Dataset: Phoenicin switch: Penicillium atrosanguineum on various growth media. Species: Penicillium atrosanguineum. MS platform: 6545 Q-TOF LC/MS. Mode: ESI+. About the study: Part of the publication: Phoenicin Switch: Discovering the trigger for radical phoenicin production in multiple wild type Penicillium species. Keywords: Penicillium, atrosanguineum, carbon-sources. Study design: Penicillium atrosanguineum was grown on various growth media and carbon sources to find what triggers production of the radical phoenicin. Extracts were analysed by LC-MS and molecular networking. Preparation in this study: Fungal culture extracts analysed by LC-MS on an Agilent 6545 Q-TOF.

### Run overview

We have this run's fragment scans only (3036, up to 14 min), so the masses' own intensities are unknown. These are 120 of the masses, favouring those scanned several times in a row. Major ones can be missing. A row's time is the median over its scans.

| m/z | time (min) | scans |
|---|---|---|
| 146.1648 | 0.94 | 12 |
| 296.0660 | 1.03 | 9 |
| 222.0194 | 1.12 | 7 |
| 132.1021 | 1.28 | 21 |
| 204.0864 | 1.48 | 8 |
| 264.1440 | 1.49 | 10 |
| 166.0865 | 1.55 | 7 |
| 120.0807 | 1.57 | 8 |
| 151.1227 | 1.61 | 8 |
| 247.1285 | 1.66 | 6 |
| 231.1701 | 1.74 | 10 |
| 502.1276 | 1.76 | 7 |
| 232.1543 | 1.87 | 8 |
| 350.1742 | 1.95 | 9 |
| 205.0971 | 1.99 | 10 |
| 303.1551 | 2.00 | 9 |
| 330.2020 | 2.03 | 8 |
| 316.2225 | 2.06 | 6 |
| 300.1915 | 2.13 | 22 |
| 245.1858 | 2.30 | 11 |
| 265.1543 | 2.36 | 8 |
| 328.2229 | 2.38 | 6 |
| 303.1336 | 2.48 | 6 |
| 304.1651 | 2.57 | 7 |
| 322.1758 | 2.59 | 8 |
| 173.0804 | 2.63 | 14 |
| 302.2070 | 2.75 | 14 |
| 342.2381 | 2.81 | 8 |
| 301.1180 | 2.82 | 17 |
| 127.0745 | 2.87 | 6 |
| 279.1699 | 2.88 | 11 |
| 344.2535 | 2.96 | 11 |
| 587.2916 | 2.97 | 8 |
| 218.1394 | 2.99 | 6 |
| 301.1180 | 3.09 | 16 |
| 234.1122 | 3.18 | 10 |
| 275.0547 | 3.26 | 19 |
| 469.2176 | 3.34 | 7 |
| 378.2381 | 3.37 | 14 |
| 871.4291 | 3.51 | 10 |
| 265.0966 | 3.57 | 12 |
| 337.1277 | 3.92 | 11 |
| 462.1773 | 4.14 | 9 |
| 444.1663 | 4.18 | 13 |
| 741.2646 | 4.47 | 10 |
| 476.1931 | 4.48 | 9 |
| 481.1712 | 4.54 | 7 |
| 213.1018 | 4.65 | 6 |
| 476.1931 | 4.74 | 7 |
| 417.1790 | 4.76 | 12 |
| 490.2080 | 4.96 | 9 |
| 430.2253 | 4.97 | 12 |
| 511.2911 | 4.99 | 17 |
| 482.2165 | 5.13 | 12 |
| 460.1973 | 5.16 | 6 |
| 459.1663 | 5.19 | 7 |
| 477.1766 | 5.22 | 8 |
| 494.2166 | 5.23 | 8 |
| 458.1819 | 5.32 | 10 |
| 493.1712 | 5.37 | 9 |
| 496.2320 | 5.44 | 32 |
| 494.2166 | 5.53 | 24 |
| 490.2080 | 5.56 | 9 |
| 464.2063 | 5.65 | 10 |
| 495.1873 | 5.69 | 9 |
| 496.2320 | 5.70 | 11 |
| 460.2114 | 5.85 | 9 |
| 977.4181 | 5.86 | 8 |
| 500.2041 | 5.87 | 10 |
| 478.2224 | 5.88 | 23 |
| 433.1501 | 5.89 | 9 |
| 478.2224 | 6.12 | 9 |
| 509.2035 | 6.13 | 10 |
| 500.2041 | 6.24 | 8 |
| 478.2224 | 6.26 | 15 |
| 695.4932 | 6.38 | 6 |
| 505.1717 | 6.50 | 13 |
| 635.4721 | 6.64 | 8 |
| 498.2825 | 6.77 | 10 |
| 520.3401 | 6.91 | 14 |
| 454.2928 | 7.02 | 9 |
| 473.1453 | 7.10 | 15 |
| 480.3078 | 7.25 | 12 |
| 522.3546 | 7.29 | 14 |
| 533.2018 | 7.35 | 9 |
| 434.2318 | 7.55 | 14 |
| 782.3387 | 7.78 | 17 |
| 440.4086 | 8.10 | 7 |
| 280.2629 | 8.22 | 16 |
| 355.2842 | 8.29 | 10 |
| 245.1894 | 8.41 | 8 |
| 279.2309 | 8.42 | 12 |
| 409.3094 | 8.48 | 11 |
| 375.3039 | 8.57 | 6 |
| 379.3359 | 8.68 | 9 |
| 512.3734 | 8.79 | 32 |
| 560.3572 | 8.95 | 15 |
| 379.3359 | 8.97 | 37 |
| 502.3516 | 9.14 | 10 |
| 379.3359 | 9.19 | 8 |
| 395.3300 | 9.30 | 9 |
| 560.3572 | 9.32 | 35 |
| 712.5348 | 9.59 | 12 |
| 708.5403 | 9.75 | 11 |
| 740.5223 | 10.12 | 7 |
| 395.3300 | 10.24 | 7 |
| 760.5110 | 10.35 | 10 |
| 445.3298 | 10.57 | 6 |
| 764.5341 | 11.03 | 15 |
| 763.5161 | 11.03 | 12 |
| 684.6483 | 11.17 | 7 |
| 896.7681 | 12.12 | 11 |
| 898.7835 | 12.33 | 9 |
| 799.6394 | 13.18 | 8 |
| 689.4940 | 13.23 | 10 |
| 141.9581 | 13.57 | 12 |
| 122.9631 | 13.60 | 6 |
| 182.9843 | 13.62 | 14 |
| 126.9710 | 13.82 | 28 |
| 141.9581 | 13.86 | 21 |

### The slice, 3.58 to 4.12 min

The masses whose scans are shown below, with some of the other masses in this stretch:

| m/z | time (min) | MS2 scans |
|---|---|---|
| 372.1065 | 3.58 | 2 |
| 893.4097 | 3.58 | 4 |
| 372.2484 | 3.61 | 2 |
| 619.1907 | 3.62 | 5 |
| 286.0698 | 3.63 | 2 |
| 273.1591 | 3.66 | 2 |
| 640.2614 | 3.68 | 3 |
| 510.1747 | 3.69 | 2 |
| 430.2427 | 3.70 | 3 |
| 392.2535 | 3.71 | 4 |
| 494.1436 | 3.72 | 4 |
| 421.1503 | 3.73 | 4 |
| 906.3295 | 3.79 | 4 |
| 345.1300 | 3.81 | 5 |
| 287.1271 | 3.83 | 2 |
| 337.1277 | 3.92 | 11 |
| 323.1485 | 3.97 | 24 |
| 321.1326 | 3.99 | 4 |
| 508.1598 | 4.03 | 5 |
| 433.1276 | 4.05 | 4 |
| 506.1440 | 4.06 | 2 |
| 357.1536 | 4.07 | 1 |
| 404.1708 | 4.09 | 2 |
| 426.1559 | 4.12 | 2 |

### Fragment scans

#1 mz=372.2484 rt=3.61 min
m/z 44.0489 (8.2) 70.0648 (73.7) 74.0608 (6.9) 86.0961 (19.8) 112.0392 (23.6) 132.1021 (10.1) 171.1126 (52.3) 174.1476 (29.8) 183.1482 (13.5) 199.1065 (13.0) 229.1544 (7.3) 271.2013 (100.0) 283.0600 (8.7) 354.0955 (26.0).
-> Ion formula probably C18H34N3O5+. A better scan would help confirm this.
Assigned peaks: 44.0489 C2H6N+; 70.0648 C4H8N+; 74.0608 C3H8NO+; 86.0961 C5H12N+; 112.0392 C5H6NO2+; 132.1021 C6H14NO2+; 171.1126 C8H15N2O2+; 183.1482 C10H19N2O+; 229.1544 C11H21N2O3+; 271.2013 C14H27N2O3+

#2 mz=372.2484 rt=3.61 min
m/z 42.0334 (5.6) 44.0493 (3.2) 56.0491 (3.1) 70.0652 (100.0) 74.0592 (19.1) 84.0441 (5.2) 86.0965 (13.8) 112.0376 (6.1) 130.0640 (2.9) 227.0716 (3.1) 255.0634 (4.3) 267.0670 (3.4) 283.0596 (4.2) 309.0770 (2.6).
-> Ion formula probably C18H34N3O5+.
Assigned peaks: 42.0334 C2H4N+; 70.0652 C4H8N+; 74.0592 C3H8NO+; 84.0441 C4H6NO+; 86.0965 C5H12N+

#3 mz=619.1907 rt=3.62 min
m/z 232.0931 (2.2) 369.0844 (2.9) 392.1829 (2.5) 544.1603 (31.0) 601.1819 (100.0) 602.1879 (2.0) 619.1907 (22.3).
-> Ion C32H31N2O11+, likely [M+H]+ of C32H30N2O11; structure open. A better scan would help confirm this.
Assigned peaks: 544.1603 C30H26NO9+ (C2H5NO2 lost); 601.1819 C32H29N2O10+ (H2O lost); 619.1907 C32H31N2O11+ (precursor)

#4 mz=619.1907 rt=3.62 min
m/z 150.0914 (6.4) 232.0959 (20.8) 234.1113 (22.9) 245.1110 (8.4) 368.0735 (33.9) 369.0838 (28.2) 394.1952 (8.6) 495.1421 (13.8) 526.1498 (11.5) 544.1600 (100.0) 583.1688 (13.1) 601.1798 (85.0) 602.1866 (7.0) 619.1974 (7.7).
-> Ion C32H31N2O11+, likely [M+H]+ of C32H30N2O11; structure open.
Assigned peaks: 150.0914 C9H12NO+; 232.0959 C13H14NO3+; 234.1113 C13H16NO3+; 368.0735 C16H16O10+•; 369.0838 C19H15NO7+•; 495.1421 C30H23O7+; 526.1498 C30H24NO8+ (C2H7NO3 lost); 544.1600 C30H26NO9+ (C2H5NO2 lost); 583.1688 C32H27N2O9+ (2 H2O lost); 601.1798 C32H29N2O10+ (H2O lost); 619.1974 C32H31N2O11+ (precursor)

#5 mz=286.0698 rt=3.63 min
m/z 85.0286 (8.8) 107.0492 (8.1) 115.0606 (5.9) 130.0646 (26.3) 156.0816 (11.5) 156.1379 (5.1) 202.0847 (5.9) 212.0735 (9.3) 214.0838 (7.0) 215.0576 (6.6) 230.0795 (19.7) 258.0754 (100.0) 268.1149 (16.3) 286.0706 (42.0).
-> Ion formula probably C10H13ClN5O3+.
Assigned peaks: 85.0286 C4H5O2+; 107.0492 C7H7O+; 202.0847 C7H13ClN5+ (C3O3 lost); 215.0576 C9H12ClN2O2+ (CHN3O lost); 230.0795 C8H13ClN5O+ (C2O2 lost); 258.0754 C9H13ClN5O2+ (CO lost); 286.0706 C10H13ClN5O3+ (precursor)

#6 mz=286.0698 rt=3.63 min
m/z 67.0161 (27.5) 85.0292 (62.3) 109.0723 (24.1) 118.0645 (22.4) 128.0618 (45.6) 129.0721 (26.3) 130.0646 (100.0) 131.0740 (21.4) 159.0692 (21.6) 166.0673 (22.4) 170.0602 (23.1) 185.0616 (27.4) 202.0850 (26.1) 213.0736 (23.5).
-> Ion formula probably C10H13ClN5O3+. A better scan would help confirm this.
Assigned peaks: 85.0292 C4H5O2+; 118.0645 C8H8N+; 159.0692 C7H12ClN2+; 170.0602 C8H11ClN2+•; 202.0850 C7H13ClN5+ (C3O3 lost)

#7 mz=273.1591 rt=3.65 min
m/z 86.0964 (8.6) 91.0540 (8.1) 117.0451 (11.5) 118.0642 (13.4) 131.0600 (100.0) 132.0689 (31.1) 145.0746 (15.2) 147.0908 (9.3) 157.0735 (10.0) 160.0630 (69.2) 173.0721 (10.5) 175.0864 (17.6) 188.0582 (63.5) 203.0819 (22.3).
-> Ion formula probably C16H21N2O2+.
Assigned peaks: 86.0964 C5H12N+; 91.0540 C7H7+; 117.0451 C7H5N2+; 118.0642 C8H8N+; 131.0600 C8H7N2+; 132.0689 C8H8N2+•; 147.0908 C9H11N2+; 160.0630 C9H8N2O+•; 175.0864 C10H11N2O+ (C6H10O lost); 188.0582 C10H8N2O2+•; 203.0819 C11H11N2O2+ (C5H10 lost)

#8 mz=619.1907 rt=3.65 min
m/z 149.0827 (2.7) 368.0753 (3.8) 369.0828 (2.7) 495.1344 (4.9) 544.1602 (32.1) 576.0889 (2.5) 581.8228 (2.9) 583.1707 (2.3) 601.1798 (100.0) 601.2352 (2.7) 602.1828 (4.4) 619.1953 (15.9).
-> Ion C32H31N2O11+, likely [M+H]+ of C32H30N2O11; structure open. A better scan would help confirm this.
Assigned peaks: 544.1602 C30H26NO9+ (C2H5NO2 lost); 601.1798 C32H29N2O10+ (H2O lost); 619.1953 C32H31N2O11+ (precursor)

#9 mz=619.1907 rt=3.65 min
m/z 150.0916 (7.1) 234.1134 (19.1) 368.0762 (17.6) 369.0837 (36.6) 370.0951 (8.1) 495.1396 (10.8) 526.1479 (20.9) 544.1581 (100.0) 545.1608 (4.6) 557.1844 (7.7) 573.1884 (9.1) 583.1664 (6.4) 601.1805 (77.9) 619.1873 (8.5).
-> Ion C32H31N2O11+, likely [M+H]+ of C32H30N2O11; structure open.
Assigned peaks: 150.0916 C9H12NO+; 368.0762 C19H14NO7+; 369.0837 C19H15NO7+•; 495.1396 C25H23N2O9+; 526.1479 C30H24NO8+ (C2H7NO3 lost); 544.1581 C30H26NO9+ (C2H5NO2 lost); 573.1884 C31H29N2O9+ (CH2O2 lost); 601.1805 C32H29N2O10+ (H2O lost); 619.1873 C32H31N2O11+ (precursor)

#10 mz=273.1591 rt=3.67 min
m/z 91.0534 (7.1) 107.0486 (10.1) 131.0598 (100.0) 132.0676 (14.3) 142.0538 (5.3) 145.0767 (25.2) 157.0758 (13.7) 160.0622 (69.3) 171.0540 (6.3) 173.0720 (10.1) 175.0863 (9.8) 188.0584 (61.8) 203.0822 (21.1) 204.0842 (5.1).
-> Ion formula probably C16H21N2O2+.
Assigned peaks: 91.0534 C7H7+; 107.0486 C7H7O+; 131.0598 C8H7N2+; 132.0676 C8H8N2+•; 145.0767 C9H9N2+; 157.0758 C10H9N2+; 160.0622 C9H8N2O+•; 175.0863 C10H11N2O+ (C6H10O lost); 188.0584 C10H8N2O2+•; 203.0822 C11H11N2O2+ (C5H10 lost)

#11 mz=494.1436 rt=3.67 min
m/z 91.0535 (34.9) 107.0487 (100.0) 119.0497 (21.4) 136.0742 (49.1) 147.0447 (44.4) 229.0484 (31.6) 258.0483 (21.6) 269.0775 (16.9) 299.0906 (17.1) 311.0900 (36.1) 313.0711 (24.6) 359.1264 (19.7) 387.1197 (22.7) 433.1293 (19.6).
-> Ion formula probably C26H24NO9+.
Assigned peaks: 91.0535 C7H7+; 107.0487 C7H7O+; 119.0497 C8H7O+; 147.0447 C9H7O2+; 229.0484 C13H9O4+; 299.0906 C17H15O5+; 311.0900 C18H15O5+; 313.0711 C17H13O6+; 359.1264 C23H19O4+; 433.1293 C25H21O7+ (CH3NO2 lost)

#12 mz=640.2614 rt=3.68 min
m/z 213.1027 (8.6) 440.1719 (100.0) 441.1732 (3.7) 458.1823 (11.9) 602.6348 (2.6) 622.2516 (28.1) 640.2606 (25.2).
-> Neutral losses: H2O to 622.2516.

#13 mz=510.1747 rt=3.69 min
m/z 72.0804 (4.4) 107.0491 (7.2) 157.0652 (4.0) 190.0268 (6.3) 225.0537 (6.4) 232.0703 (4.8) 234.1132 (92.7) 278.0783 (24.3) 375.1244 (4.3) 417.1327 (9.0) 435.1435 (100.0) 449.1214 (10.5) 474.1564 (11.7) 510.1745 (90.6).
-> Ion formula probably C27H28NO9+.
Assigned peaks: 72.0804 C4H10N+; 107.0491 C7H7O+; 157.0652 C11H9O+; 225.0537 C14H9O3+; 234.1132 C13H16NO3+; 278.0783 C14H14O6+•; 417.1327 C25H21O6+ (C2H7NO3 lost); 435.1435 C25H23O7+ (C2H5NO2 lost); 449.1214 C25H21O8+ (C2H7NO lost); 474.1564 C27H24NO7+ (2 H2O lost); 510.1745 C27H28NO9+ (precursor)

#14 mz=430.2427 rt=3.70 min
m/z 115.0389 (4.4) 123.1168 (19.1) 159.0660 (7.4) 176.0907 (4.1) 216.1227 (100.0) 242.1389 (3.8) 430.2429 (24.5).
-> [M+H]+ of C21H35NO8, probably COC(=O)CCC(=O)OCCN1C(C)(C)CC(OC(=O)CCC(=O)OC)CC1(C)C. Class: Carboxylic acids and derivatives.
Ranked candidates for C21H35NO8 [M+H]+: COC(=O)CCC(=O)OCCN1C(C)(C)CC(OC(=O)CCC(=O)OC)CC1(C)C 77%; not listed 23%
Assigned peaks: 115.0389 C5H7O3+ (*C(=O)CCC(=O)OC); 123.1168 C9H15+; 159.0660 C7H11O4+ (*CCOC(=O)CCC(=O)OC); 176.0907 C7H14NO4+; 216.1227 C10H18NO4+; 430.2429 C21H36NO8+ (precursor)

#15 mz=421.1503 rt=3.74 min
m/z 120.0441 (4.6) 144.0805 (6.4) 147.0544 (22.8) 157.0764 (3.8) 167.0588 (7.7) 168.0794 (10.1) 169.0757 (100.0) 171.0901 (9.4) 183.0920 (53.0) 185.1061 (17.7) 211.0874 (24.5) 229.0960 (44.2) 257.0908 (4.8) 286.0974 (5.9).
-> [M+H]+ of C22H20N4O5, probably Fumigatoside F, CC1NC2N(C1=O)c1ccccc1C2(O)CC(C(=O)O)n1cnc2ccccc2c1=O.
Ranked candidates for C22H20N4O5 [M+H]+: Fumigatoside F, CC1NC2N(C1=O)c1ccccc1C2(O)CC(C(=O)O)n1cnc2ccccc2c1=O 75%; not listed 25%
Assigned peaks: 120.0441 C7H6NO+; 144.0805 C10H10N+; 147.0544 C8H7N2O+ (*n1cnc2ccccc2c1=O); 169.0757 C11H9N2+; 183.0920 C12H11N2+; 229.0960 C13H13N2O2+; 257.0908 C14H13N2O3+; 286.0974 C18H12N3O+

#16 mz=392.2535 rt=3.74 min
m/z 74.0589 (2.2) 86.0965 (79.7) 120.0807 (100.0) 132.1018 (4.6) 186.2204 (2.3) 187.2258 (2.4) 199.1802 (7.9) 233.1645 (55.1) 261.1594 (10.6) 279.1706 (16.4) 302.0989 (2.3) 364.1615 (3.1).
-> Tentatively Phe-Ile-Leu, CCC(C)C(NC(=O)C(N)Cc1ccccc1)C(=O)NC(CC(C)C)C(=O)O or a related isomer (C21H33N3O4, [M+H]+). A better scan would help confirm this.
Assigned peaks: 86.0965 C5H12N+; 120.0807 C8H10N+; 132.1018 C6H14NO2+; 199.1802 C11H23N2O+; 233.1645 C14H21N2O+; 261.1594 C15H21N2O2+; 279.1706 C15H23N2O3+

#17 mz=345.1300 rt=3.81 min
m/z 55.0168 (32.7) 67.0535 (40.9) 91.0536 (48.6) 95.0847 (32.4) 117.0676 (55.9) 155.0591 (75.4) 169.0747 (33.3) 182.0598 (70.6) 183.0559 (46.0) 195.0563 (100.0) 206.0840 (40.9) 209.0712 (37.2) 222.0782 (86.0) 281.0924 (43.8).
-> Fragments with one fitting formula: 95.0847 C7H11+, 91.0536 C7H7+, 67.0535 C5H7+. Commonly read as 91.0536 (benzyl or tropylium), though other structures fit.

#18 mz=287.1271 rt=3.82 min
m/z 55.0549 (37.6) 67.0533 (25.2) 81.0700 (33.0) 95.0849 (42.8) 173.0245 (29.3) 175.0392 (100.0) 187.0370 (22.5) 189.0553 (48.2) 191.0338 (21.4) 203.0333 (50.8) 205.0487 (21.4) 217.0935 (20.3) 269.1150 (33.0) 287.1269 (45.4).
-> Composition C17H19O4+; not identified further.
Assigned peaks: 55.0549 C4H7+; 67.0533 C5H7+; 81.0700 C6H9+; 95.0849 C7H11+; 175.0392 C10H7O3+; 189.0553 C11H9O3+ (C6H10O lost); 191.0338 C10H7O4+ (C7H12 lost); 203.0333 C11H7O4+ (C6H12 lost); 205.0487 C11H9O4+ (C6H10 lost); 287.1269 C17H19O4+ (precursor)

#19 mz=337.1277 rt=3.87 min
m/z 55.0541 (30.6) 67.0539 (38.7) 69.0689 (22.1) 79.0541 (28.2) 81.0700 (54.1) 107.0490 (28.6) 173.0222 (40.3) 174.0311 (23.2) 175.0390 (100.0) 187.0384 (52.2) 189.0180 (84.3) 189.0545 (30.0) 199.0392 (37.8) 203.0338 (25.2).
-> Ion C17H21O7+, likely [M+H]+ of C17H20O7; structure open.
Assigned peaks: 55.0541 C4H7+; 67.0539 C5H7+; 69.0689 C5H9+; 79.0541 C6H7+; 81.0700 C6H9+; 107.0490 C7H7O+; 174.0311 C10H6O3+•; 175.0390 C10H7O3+; 187.0384 C11H7O3+; 189.0545 C11H9O3+; 203.0338 C11H7O4+

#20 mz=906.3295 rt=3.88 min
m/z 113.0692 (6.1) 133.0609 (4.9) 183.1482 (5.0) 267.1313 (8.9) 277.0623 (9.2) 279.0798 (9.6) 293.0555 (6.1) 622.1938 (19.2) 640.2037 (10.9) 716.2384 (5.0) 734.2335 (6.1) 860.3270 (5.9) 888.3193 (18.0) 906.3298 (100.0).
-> Neutral losses: H2O to 888.3193, CH2O2 to 860.3270.

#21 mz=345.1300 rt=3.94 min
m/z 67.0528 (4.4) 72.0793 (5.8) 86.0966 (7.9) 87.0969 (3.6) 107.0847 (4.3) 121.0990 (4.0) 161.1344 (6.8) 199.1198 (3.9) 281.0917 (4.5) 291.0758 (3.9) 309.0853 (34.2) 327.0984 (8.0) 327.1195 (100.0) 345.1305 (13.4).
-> Ion formula probably C17H22NaO6+.
Assigned peaks: 107.0847 C8H11+; 327.1195 C17H20NaO5+ (H2O lost); 345.1305 C17H22NaO6+ (precursor)

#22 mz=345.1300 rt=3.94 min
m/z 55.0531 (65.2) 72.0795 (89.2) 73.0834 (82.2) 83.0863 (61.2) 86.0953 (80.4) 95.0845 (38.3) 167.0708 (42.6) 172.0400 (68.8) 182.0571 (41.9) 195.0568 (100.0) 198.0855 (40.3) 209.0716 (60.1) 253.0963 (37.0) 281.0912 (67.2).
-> Fragments with one fitting formula: 167.0708 C9H11O3+.

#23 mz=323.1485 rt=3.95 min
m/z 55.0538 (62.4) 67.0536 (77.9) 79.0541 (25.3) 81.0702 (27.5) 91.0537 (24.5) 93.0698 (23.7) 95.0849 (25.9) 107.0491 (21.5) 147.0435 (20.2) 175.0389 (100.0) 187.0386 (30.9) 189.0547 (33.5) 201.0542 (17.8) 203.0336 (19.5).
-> Likely metal adduct ion.

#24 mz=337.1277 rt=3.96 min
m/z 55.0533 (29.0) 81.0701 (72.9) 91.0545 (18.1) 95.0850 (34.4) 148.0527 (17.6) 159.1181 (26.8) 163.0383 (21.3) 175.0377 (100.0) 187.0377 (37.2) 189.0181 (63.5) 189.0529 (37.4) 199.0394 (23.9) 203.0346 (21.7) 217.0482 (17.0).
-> Ion C17H21O7+, likely [M+H]+ of C17H20O7; structure open.
Assigned peaks: 55.0533 C4H7+; 81.0701 C6H9+; 91.0545 C7H7+; 95.0850 C7H11+; 148.0527 C9H8O2+•; 163.0383 C9H7O3+; 203.0346 C11H7O4+

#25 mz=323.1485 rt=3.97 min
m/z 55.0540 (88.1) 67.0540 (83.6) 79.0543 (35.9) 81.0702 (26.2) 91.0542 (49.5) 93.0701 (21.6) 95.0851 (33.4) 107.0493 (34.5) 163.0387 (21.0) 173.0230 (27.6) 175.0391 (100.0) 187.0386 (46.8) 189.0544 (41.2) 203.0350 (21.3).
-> Likely metal adduct ion.

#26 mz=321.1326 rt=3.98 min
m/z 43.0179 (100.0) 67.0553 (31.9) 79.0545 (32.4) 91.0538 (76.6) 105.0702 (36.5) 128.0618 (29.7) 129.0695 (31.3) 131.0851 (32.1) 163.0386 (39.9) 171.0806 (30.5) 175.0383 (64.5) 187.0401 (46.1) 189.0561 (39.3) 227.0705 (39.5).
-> Ion formula probably C17H21O6+.
Assigned peaks: 43.0179 C2H3O+; 79.0545 C6H7+; 91.0538 C7H7+; 105.0702 C8H9+; 128.0618 C10H8+•; 129.0695 C10H9+; 131.0851 C10H11+; 163.0386 C9H7O3+; 171.0806 C12H11O+; 175.0383 C10H7O3+; 227.0705 C14H11O3+

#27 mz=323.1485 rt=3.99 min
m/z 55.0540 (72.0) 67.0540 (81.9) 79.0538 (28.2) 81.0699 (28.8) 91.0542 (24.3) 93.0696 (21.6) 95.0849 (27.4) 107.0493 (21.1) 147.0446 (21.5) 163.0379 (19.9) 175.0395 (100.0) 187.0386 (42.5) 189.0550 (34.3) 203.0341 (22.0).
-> Likely metal adduct ion.

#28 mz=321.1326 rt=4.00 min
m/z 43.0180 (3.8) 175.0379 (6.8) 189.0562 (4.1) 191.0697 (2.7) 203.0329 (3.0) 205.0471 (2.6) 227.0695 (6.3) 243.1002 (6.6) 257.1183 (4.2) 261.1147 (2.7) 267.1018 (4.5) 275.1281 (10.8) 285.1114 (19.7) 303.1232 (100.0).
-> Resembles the [M+H]+ spectrum of Citrinin (CC1=c2c(C)c(O)c(C(=O)O)c(O)c2=COC1C, m/z 251.0914); the precursor differs by +C4H6O. (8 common, 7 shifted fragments) Ion C17H21O6+, neutral C17H20O6. Treat the relationship as a lead only.
Assigned peaks: 175.0379 C10H7O3+; 191.0697 C11H11O3+; 203.0329 C11H7O4+; 275.1281 C16H19O4+ (CH2O2 lost); 285.1114 C17H17O4+ (2 H2O lost); 303.1232 C17H19O5+ (H2O lost)

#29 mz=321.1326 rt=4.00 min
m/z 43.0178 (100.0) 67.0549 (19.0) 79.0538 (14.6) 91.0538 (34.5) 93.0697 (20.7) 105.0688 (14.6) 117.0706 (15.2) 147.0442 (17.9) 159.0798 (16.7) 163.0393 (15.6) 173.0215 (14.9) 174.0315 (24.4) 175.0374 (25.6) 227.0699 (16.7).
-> Ion C17H21O6+, likely [M+H]+ of C17H20O6; structure open.
Assigned peaks: 43.0178 C2H3O+; 67.0549 C5H7+; 79.0538 C6H7+; 91.0538 C7H7+; 93.0697 C7H9+; 105.0688 C8H9+; 117.0706 C9H9+; 147.0442 C9H7O2+; 159.0798 C11H11O+; 163.0393 C9H7O3+; 174.0315 C10H6O3+•; 227.0699 C14H11O3+

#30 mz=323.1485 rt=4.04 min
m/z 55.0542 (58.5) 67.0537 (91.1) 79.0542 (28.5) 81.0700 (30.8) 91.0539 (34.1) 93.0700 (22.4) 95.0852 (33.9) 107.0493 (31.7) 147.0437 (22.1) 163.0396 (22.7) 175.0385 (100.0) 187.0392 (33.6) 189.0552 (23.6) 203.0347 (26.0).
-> Likely metal adduct ion.

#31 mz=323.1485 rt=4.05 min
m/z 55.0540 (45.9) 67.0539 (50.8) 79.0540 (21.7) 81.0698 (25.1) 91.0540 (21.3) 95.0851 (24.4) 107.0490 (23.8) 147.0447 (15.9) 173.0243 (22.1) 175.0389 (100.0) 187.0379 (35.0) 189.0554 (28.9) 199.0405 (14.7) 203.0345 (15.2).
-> Likely metal adduct ion.

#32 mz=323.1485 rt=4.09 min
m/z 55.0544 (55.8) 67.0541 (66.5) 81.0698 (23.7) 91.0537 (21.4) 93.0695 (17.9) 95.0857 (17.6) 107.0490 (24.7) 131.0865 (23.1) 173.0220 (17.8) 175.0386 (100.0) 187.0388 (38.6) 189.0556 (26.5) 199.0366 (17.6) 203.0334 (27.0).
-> Likely metal adduct ion.

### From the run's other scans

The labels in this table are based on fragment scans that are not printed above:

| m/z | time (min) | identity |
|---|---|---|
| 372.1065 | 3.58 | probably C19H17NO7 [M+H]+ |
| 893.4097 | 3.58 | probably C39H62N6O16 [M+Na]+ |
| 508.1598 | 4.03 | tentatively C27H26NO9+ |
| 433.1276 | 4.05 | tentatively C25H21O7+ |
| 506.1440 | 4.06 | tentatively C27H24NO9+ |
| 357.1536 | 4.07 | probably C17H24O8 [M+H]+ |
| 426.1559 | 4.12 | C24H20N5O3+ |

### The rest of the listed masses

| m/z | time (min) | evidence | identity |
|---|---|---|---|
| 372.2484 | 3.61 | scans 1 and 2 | tentatively C18H34N3O5+ |
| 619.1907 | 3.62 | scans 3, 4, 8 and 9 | probably C32H30N2O11 [M+H]+ |
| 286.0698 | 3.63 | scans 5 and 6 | tentatively C10H13ClN5O3+ |
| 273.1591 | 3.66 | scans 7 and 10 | tentatively C16H21N2O2+ |
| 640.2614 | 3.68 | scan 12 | no label |
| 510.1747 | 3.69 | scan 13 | tentatively C27H28NO9+ |
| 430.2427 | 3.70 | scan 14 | likely COC(=O)CCC(=O)OCCN1C(C)(C)CC(OC(=O)CCC(=O)OC)CC1(C)C, C21H35NO8 [M+H]+, usually a lab contaminant |
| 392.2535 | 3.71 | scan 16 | tentatively Phe-Ile-Leu or an isomer, C21H33N3O4 [M+H]+ |
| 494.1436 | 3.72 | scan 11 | tentatively C26H24NO9+ |
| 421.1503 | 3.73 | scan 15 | likely Fumigatoside F, C22H20N4O5 [M+H]+ |
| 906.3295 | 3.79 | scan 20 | no label |
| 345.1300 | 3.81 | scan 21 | tentatively C17H22NaO6+ |
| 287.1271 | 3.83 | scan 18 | C17H19O4+ |
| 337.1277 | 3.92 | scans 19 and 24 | probably C17H20O7 [M+H]+ |
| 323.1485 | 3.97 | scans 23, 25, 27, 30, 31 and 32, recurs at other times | probably a metal adduct ion (perhaps background, or a peak's tail) |
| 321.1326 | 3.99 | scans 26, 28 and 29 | probably C17H20O6 [M+H]+ |
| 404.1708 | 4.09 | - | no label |